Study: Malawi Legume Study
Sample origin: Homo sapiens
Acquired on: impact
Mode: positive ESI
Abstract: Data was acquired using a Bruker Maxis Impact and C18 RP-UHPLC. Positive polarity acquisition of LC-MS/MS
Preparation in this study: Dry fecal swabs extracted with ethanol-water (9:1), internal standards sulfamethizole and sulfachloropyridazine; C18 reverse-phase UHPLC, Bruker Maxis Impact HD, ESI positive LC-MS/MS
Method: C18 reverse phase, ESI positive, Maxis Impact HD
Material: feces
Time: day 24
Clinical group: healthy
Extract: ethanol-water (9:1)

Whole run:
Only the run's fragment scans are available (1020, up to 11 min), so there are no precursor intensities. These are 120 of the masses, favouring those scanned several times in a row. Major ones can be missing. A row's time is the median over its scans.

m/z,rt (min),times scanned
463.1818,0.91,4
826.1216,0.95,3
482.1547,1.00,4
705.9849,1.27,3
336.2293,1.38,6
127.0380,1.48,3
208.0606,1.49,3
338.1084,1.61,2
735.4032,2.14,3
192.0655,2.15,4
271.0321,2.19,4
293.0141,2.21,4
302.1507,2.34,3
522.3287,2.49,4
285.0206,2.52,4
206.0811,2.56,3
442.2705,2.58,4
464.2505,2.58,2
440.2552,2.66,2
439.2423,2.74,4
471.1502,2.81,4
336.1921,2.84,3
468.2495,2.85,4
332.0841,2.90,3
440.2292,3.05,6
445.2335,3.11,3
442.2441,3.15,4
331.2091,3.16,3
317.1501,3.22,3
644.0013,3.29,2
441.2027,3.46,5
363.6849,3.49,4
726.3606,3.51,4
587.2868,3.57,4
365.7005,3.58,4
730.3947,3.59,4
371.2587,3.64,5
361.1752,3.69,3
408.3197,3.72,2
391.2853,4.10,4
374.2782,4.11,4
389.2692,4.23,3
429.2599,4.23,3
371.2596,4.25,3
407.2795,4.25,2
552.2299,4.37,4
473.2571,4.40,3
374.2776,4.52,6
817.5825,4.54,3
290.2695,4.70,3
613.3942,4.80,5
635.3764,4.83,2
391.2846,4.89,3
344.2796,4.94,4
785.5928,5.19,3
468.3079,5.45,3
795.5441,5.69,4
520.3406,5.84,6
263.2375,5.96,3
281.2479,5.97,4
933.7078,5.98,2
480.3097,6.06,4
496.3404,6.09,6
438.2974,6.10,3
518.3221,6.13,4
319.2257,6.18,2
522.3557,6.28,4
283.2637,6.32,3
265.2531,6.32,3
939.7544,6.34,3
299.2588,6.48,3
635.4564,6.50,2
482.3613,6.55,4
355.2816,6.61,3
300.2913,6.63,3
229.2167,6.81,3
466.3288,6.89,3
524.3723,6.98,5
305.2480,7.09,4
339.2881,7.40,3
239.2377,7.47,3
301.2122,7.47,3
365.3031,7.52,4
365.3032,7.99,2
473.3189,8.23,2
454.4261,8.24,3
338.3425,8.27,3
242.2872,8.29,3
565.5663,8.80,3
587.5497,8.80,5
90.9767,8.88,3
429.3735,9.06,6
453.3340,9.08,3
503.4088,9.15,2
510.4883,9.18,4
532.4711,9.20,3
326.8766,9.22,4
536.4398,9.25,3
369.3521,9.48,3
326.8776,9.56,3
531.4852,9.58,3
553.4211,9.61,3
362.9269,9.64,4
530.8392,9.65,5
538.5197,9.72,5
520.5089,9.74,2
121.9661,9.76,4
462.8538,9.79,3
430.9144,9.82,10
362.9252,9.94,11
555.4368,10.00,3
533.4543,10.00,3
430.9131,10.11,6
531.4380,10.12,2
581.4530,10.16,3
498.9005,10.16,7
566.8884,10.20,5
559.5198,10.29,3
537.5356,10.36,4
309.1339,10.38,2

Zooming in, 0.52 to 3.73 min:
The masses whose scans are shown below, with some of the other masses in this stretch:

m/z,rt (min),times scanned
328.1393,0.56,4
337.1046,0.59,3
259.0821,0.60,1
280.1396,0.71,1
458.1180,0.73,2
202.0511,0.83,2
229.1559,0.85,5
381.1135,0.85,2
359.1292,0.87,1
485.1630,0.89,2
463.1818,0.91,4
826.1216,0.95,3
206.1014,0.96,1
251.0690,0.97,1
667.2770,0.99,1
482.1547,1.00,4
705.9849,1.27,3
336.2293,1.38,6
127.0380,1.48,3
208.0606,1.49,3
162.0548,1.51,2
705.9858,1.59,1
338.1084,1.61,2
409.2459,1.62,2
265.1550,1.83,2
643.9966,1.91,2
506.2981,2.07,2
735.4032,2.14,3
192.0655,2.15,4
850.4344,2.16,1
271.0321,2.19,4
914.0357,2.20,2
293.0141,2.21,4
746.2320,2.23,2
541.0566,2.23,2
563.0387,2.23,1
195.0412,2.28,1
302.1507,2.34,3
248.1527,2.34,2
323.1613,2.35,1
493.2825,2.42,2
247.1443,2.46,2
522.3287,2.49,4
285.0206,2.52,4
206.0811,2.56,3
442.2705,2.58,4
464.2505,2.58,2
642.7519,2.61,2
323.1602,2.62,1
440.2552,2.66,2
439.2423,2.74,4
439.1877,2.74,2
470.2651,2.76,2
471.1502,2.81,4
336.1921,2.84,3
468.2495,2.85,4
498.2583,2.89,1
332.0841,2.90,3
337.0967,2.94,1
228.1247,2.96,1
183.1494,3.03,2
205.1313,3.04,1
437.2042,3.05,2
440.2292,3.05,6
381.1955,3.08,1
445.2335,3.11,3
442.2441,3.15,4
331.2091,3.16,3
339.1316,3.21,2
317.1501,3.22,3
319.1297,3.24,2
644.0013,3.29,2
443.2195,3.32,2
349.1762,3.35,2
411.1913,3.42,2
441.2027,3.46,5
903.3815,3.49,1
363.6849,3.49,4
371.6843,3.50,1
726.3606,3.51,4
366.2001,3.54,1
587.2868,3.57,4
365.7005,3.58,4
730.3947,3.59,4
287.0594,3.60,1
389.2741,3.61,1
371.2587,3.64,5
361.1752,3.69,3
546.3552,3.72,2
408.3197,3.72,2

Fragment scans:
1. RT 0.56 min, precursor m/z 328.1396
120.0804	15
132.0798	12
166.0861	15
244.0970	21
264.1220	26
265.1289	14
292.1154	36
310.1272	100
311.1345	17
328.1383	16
Ion C15H22NO7+, likely [M+H]+ of C15H21NO7; structure open.
Annotated peaks:
- 328.1383 C15H22NO7+ (precursor)
- 310.1272 C15H20NO6+ loss of H2O
- 264.1220 C14H18NO4+ loss of CH2O2 + H2O
- 244.0970 C14H14NO3+
- 166.0861 C9H12NO2+ loss of C6H10O5
- 132.0798 C9H10N+ loss of C6H12O7
- 120.0804 C8H10N+

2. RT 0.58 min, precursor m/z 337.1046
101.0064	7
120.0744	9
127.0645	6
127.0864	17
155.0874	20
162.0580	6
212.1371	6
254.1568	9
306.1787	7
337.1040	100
Composition C18H18NaO5+; not identified further. This ion alone may not settle the call.

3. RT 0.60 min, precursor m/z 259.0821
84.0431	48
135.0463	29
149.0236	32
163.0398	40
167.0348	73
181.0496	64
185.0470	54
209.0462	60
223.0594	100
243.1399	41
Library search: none. No formula scored well. Neutral losses: 2 H2O to 223.0594.

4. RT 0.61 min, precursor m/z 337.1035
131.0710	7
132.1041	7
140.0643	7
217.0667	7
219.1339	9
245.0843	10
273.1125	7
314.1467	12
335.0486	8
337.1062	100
Best ion formula, uncertain: C18H18NaO5+. This ion alone may not settle the call.

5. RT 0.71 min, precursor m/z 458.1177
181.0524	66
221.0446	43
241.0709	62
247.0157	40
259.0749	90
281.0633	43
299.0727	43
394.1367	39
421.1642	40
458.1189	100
Best ion formula, uncertain: C19H21N3NaO9+. This ion alone may not settle the call.
Annotated peaks:
- 458.1189 C19H21N3NaO9+ (precursor)
- 299.0727 C11H16NaO8+ loss of C8H5N3O
- 281.0633 C11H14NaO7+ loss of C8H7N3O2
- 259.0749 C18H11O2+
- 241.0709 C11H13O6+
- 221.0446 C11H9O5+
- 181.0524 C12H7NO+•

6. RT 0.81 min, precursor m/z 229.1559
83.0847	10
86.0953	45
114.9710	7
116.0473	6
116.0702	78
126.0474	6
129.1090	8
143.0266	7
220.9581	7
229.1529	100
Ion C11H21N2O3+, likely [M+H]+ of C11H20N2O3; structure open. Likely class: Carboxylic acids and derivatives. This scan alone may not settle the call.
Annotated peaks:
- 229.1529 C11H21N2O3+ (precursor)
- 116.0702 C5H10NO2+ loss of C6H11NO
- 83.0847 C6H11+ loss of C5H10N2O3
Ranked candidates for C11H20N2O3 [M+H]+:
- H-Ile-Pro-OH, CCC(C)C(N)C(=O)N1CCCC1C(=O)O 0.08
- Leucylproline, CC(C)CC(N)C(=O)N1CCCC1C(=O)O 0.07
- none of these 0.85

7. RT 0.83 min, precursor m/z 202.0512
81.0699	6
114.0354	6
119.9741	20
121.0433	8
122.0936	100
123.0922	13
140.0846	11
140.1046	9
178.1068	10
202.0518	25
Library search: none. No formula scored well. Neutral losses: SO3 to 122.0936. Fragments with one fitting formula: 123.0922 C7H11N2+.

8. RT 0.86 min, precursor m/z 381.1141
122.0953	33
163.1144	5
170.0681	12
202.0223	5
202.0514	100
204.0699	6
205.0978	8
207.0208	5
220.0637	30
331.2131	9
Likely Cyclamate, O=S(=O)(O)NC1CCCCC1 (C6H13NO3S, [2M+Na]+). Likely class: Organic sulfuric acids and derivatives. This ion alone may not settle the call.
Annotated peaks:
- 220.0637 C8H14NO4S+
- 205.0978 C11H13N2O2+
- 202.0514 C6H13NNaO3S+ loss of C6H13NO3S
- 170.0681 C7H10N2O3+•
- 163.1144 C8H19OS+
- 122.0953 C8H12N+

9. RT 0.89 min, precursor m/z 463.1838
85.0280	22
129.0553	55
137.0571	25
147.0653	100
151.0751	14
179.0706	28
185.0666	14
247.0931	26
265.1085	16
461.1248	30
Ion C20H31O12+, likely [M+H]+ of C20H30O12; structure open. This scan alone may not settle the call.
Annotated peaks:
- 179.0706 C10H11O3+
- 151.0751 C9H11O2+
- 147.0653 C6H11O4+
- 129.0553 C6H9O3+
- 85.0280 C4H5O2+

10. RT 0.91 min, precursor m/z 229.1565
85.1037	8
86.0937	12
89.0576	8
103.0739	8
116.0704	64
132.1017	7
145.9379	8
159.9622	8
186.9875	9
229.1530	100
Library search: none. No formula scored well.

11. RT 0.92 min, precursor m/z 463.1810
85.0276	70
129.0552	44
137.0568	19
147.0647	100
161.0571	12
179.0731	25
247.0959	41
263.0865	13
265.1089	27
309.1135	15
Ion C20H31O12+, likely [M+H]+ of C20H30O12; structure open.
Annotated peaks:
- 247.0959 C14H15O4+
- 147.0647 C6H11O4+
- 129.0552 C6H9O3+
- 85.0276 C4H5O2+

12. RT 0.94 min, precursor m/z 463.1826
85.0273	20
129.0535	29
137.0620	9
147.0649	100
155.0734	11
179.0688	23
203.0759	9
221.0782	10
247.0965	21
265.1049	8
Ion C20H31O12+, likely [M+H]+ of C20H30O12; structure open.
Annotated peaks:
- 247.0965 C14H15O4+
- 147.0649 C6H11O4+
- 129.0535 C6H9O3+
- 85.0273 C4H5O2+

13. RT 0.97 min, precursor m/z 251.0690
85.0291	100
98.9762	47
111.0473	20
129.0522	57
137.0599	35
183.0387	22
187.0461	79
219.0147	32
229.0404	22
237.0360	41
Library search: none. No formula scored well. Fragments with one fitting formula: 137.0599 C8H9O2+.

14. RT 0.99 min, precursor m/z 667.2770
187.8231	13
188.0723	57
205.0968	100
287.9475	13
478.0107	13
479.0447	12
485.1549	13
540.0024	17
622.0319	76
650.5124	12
Best ion formula, uncertain: C37H39N4O8+.

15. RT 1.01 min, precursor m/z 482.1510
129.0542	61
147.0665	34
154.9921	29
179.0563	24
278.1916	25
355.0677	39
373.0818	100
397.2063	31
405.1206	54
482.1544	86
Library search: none. No formula scored well. Fragments with one fitting formula: 147.0665 C7H7N4+, 129.0542 C6H9O3+.

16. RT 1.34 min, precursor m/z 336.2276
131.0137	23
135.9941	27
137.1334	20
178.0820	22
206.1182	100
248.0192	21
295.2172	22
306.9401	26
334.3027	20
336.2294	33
Composition C18H30N3O3+; not identified further. This scan alone may not settle the call. Some main peaks are unassigned, so the spectrum may be mixed.

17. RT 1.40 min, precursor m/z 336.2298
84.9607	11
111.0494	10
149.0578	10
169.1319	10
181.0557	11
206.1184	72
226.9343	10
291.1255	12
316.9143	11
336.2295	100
Best ion formula, uncertain: C18H30N3O3+. This scan alone may not settle the call.

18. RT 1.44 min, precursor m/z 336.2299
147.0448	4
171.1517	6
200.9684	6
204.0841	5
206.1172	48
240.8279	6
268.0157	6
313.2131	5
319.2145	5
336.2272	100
Ion C18H30N3O3+, likely [M+H]+ of C18H29N3O3; structure open. This scan alone may not settle the call.
Annotated peaks:
- 336.2272 C18H30N3O3+ (precursor)
- 206.1172 C12H16NO2+ loss of C6H14N2O
- 147.0448 C9H7O2+ loss of C9H23N3O
Ranked candidates for C18H29N3O3 [M+H]+:
- CC(=O)NCCCCNCCCNC(=O)CCc1ccc(O)cc1 (in silico) 0.16
- none of these 0.84

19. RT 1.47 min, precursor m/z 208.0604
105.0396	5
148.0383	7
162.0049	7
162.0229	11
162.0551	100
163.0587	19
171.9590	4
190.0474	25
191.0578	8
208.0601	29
Ion C10H10NO4+, likely [M+H]+ of C10H9NO4; structure open. This scan alone may not settle the call.
Annotated peaks:
- 208.0601 C10H10NO4+ (precursor)
- 162.0551 C9H8NO2+ loss of CH2O2
- 148.0383 C8H6NO2+ loss of C2H4O2
Ranked candidates for C10H9NO4 [M+H]+:
- 2-(6-hydroxy-2-oxo-1,3-dihydroindol-3-yl)acetic acid, O=C(O)CC1C(=O)Nc2cc(O)ccc21 0.15
- 2-(5-hydroxy-2-oxo-1,3-dihydroindol-3-yl)acetic acid, O=C(O)CC1C(=O)Nc2ccc(O)cc21 (in silico) 0.06
- none of these 0.79

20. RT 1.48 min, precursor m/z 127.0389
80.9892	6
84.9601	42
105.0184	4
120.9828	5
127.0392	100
Best ion formula, uncertain: C6H7O3+. This scan alone may not settle the call.

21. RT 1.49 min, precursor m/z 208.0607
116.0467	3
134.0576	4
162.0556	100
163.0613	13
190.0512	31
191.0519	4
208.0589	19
Ion C10H10NO4+, likely [M+H]+ of C10H9NO4; structure open. This scan alone may not settle the call.
Annotated peaks:
- 208.0589 C10H10NO4+ (precursor)
- 162.0556 C9H8NO2+ loss of CH2O2

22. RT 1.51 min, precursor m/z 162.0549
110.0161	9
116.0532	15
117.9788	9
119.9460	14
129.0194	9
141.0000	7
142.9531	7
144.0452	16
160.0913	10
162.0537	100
Ion C9H8NO2+, likely [M+H]+ of C9H7NO2; structure open.

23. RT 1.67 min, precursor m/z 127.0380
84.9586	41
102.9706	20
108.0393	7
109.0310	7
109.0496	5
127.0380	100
Likely inorganic or metal-containing ion. This scan alone may not settle the call.

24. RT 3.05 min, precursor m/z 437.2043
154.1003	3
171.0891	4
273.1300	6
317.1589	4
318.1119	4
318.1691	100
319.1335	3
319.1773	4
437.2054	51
Best ion formula, uncertain: C23H30N2NaO5+.
Annotated peaks:
- 437.2054 C23H30N2NaO5+ (precursor)
- 318.1691 C18H24NO4+ loss of C5H6NNaO

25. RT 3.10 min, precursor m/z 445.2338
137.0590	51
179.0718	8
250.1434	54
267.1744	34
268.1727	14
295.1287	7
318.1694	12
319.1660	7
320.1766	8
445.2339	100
Tentatively JBIR-94, COc1cc(CCC(=O)NCCCCNC(=O)CCc2ccc(O)c(OC)c2)ccc1O or a related isomer (C24H32N2O6, [M+H]+).
Annotated peaks:
- 445.2339 C24H33N2O6+ (precursor)
- 320.1766 C22H24O2+•
- 319.1660 C17H23N2O4+ loss of C7H10O2
- 318.1694 C18H24NO4+ loss of C6H9NO2
- 295.1287 C14H19N2O5+ loss of C10H14O
- 267.1744 C19H23O+ loss of C5H10N2O5
- 250.1434 C14H20NO3+ loss of C10H13NO3
- 179.0718 C13H9N+•
- 137.0590 C8H9O2+
Ranked candidates for C24H32N2O6 [M+H]+:
- JBIR-94, COc1cc(CCC(=O)NCCCCNC(=O)CCc2ccc(O)c(OC)c2)ccc1O 0.40
- none of these 0.60

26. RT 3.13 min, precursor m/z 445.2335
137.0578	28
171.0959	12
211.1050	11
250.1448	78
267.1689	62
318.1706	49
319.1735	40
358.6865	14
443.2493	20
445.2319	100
Ion C24H33N2O6+, likely [M+H]+ of C24H32N2O6; structure open.

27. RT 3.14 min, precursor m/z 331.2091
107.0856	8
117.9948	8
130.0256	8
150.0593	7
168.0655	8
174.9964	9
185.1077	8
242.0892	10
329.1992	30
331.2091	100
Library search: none. No formula scored well. Fragments with one fitting formula: 107.0856 C8H11+.

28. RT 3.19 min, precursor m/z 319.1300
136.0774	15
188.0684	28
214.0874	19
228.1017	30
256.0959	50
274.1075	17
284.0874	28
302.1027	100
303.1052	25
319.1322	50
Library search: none. No formula scored well. Neutral losses: NH3 to 302.1027, CH3NO to 274.1075.

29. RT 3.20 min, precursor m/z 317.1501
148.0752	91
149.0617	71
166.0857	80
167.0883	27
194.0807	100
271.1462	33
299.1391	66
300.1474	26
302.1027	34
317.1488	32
Ion C17H21N2O4+, likely [M+H]+ of C17H20N2O4; structure open.
Annotated peaks:
- 317.1488 C17H21N2O4+ (precursor)
- 300.1474 C17H20N2O3+•
- 299.1391 C17H19N2O3+ loss of H2O
- 194.0807 C10H12NO3+ loss of C7H9NO
- 166.0857 C9H12NO2+ loss of C8H9NO2
- 148.0752 C9H10NO+ loss of C8H11NO3

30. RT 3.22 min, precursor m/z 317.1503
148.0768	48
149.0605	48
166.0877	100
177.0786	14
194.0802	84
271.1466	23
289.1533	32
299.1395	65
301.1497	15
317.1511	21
Best ion formula, uncertain: C17H21N2O4+.
Annotated peaks:
- 317.1511 C17H21N2O4+ (precursor)
- 299.1395 C17H19N2O3+ loss of H2O
- 289.1533 C16H21N2O3+ loss of CO
- 194.0802 C10H12NO3+ loss of C7H9NO
- 177.0786 C10H11NO2+•
- 149.0605 C9H9O2+ loss of C8H12N2O2

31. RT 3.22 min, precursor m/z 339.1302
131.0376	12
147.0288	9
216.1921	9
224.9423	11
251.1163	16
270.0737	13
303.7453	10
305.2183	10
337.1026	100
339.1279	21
Comes out with scan 29, and the two masses fit one molecule, C17H20N2O4, as [M+H]+ there and [M+Na]+ here. The ion is then C17H20N2NaO4+.

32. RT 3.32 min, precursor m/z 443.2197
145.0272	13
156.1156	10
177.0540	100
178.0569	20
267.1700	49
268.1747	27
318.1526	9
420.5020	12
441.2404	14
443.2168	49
Composition C24H31N2O6+; not identified further. This scan alone may not settle the call.
Annotated peaks:
- 443.2168 C24H31N2O6+ (precursor)
- 267.1700 C14H23N2O3+ loss of C10H8O3
- 177.0540 C10H9O3+

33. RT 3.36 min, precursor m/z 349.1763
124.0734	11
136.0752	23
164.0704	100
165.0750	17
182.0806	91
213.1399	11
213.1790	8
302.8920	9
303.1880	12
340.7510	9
Ion C18H25N2O5+, likely [M+H]+ of C18H24N2O5; structure open.
Annotated peaks:
- 182.0806 C9H12NO3+ loss of C9H13NO2
- 164.0704 C9H10NO2+ loss of C9H15NO3
- 136.0752 C8H10NO+

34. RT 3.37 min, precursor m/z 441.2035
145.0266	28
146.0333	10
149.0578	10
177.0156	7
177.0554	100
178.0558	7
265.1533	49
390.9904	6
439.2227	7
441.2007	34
Composition C24H29N2O6+; not identified further.

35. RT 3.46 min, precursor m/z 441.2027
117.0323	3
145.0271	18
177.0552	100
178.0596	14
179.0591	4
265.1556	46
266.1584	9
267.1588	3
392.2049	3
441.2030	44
Tentatively Diferuloyl putrescine, COc1cc(C=CC(=O)NCCCCNC(=O)C=Cc2ccc(O)c(OC)c2)ccc1O (C24H28N2O6, [M+H]+). Likely class: Cinnamic acids and derivatives. This scan alone may not settle the call.
Annotated peaks:
- 441.2030 C24H29N2O6+ (precursor)
- 177.0552 C10H9O3+
Ranked candidates for C24H28N2O6 [M+H]+:
- Diferuloyl putrescine, COc1cc(C=CC(=O)NCCCCNC(=O)C=Cc2ccc(O)c(OC)c2)ccc1O 0.52
- COc1cc(C=CC(=O)N(CCCCN)C(=O)C=Cc2ccc(O)c(OC)c2)ccc1O 0.04
- COc1ccc(C=CC(=O)NCCCCNC(=O)C=Cc2ccc(OC)c(O)c2)cc1O 0.03
- none of these 0.41

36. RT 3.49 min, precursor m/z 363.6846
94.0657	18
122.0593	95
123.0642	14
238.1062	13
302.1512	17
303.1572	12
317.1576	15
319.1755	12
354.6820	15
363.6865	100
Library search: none. No formula scored well. Fragments with one fitting formula: 94.0657 C6H8N+.

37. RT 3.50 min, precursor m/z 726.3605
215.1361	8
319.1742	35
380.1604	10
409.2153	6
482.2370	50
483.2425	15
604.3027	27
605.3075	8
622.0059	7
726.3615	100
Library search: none. Formula candidates: C38H52N3O11+, score 0.09.

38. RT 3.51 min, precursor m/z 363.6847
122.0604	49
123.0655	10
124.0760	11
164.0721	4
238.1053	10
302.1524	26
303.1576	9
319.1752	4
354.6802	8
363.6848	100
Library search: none. No formula scored well. Fragments with one fitting formula: 124.0760 C7H10NO+, 122.0604 C7H8NO+.

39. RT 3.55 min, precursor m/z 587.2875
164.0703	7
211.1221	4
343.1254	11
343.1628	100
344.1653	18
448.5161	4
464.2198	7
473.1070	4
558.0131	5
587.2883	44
Best ion formula, uncertain: C33H39N4O6+.

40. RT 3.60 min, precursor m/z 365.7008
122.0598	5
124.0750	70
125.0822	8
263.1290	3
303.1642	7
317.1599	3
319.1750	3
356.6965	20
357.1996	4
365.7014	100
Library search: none. No formula scored well. Fragments with one fitting formula: 125.0822 C5H9N4+, 122.0598 C7H8NO+.

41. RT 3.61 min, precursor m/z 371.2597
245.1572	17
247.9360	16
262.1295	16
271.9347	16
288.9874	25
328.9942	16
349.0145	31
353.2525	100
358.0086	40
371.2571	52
Composition C24H35O3+; not identified further. This scan alone may not settle the call. Some main peaks are unassigned, so the spectrum may be mixed.

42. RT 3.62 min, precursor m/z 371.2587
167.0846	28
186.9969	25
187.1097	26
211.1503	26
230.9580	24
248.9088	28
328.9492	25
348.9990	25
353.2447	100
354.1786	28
Composition C24H35O3+; not identified further. This scan alone may not settle the call. Some main peaks are unassigned, so the spectrum may be mixed.

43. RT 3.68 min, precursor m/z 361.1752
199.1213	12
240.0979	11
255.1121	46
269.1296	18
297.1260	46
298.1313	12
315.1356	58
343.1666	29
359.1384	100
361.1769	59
Best ion formula, uncertain: C19H25N2O5+.

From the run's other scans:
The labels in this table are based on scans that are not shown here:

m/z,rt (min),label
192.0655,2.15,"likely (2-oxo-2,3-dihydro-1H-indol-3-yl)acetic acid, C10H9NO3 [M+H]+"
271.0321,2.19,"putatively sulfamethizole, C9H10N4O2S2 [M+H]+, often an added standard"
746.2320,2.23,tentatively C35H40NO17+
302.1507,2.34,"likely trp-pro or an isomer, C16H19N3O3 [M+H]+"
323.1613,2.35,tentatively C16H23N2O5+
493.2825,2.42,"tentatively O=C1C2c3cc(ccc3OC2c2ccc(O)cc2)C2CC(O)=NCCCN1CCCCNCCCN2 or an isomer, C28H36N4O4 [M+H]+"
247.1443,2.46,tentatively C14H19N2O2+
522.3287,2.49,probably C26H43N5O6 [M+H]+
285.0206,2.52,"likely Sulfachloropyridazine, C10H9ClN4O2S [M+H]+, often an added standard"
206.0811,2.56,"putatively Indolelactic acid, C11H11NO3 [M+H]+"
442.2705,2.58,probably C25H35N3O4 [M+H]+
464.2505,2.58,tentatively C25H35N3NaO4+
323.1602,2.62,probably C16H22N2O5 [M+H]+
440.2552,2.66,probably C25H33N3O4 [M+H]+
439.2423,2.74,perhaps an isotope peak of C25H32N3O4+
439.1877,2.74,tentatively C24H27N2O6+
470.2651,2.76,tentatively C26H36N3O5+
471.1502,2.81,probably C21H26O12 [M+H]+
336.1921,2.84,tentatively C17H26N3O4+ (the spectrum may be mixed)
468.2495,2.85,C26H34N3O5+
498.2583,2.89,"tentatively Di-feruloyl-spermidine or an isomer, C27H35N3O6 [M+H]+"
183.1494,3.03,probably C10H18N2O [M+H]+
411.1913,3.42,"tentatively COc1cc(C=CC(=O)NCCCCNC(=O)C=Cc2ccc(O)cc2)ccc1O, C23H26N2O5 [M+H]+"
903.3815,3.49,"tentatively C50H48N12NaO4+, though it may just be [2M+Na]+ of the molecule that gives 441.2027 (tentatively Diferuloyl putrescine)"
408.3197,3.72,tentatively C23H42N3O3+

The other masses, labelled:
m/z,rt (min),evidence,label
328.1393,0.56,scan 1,probably C15H21NO7 [M+H]+
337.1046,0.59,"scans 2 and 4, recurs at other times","probably C18H18NaO5+ (perhaps background, or a peak's tail)"
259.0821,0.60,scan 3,no label
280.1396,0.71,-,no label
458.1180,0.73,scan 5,tentatively C19H21N3NaO9+
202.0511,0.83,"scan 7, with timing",probably [M+Na]+ of the molecule that gives 381.1135 (likely Cyclamate)
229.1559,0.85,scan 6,probably C11H20N2O3 [M+H]+
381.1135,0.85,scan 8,"likely Cyclamate, C6H13NO3S [2M+Na]+"
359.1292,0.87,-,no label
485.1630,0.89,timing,probably [M+Na]+ of the molecule that gives 463.1818 (C20H30O12)
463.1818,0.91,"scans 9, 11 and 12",probably C20H30O12 [M+H]+
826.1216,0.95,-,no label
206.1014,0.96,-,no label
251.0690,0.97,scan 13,no label
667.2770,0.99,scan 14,tentatively C37H39N4O8+
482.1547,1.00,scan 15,no label
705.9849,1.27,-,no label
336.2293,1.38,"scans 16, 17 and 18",probably C18H29N3O3 [M+H]+
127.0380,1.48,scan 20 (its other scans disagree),tentatively C6H7O3+
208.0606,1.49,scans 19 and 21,probably C10H9NO4 [M+H]+
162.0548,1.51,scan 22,probably C9H7NO2 [M+H]+
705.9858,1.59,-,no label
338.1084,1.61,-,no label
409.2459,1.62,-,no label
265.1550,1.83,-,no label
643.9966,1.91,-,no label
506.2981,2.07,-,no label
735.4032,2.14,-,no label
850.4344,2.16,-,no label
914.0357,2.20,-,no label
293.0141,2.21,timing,"probably [M+Na]+ of the molecule that gives 271.0321 (putatively sulfamethizole), often an added standard"
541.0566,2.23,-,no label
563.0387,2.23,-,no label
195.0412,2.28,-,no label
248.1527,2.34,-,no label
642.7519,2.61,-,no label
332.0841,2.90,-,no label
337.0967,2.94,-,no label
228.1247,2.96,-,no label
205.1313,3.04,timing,probably [M+Na]+ of the molecule that gives 183.1494 (C10H18N2O)
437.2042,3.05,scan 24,tentatively C23H30N2NaO5+
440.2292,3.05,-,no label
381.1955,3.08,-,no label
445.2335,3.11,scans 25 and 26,"tentatively JBIR-94 or an isomer, C24H32N2O6 [M+H]+"
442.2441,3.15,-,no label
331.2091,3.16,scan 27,no label
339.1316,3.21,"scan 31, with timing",probably [M+Na]+ of the molecule that gives 317.1501 (C17H20N2O4)
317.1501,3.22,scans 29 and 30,probably C17H20N2O4 [M+H]+
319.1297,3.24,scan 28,no label
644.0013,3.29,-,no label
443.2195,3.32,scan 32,probably C24H31N2O6+
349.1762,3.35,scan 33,probably C18H24N2O5 [M+H]+
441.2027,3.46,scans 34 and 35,"tentatively Diferuloyl putrescine, C24H28N2O6 [M+H]+"
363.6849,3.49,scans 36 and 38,no label
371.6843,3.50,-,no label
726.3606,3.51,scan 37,no label
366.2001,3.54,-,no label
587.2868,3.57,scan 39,tentatively C33H39N4O6+
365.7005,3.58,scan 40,no label
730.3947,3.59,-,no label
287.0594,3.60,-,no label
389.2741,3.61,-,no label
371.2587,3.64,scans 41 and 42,probably C24H35O3+ (the spectrum may be mixed)
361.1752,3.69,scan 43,tentatively C19H25N2O5+
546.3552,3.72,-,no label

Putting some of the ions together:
- At 0.85 min, 2 masses probably come from one molecule, likely Cyclamate (C6H13NO3S): 381.1135 [2M+Na]+ and 202.0511 [M+Na]+.
- At 0.91 min, 2 masses probably come from one molecule, C20H30O12: 463.1818 [M+H]+ and 485.1630 [M+Na]+.
- At 2.19 min, 2 masses probably come from one molecule, putatively sulfamethizole (C9H10N4O2S2), often an added standard: 271.0321 [M+H]+ and 293.0141 [M+Na]+.
- At 3.03 min, 2 masses probably come from one molecule, C10H18N2O: 183.1494 [M+H]+ and 205.1313 [M+Na]+.
- At 3.22 min, 2 masses probably come from one molecule, C17H20N2O4: 317.1501 [M+H]+ and 339.1316 [M+Na]+.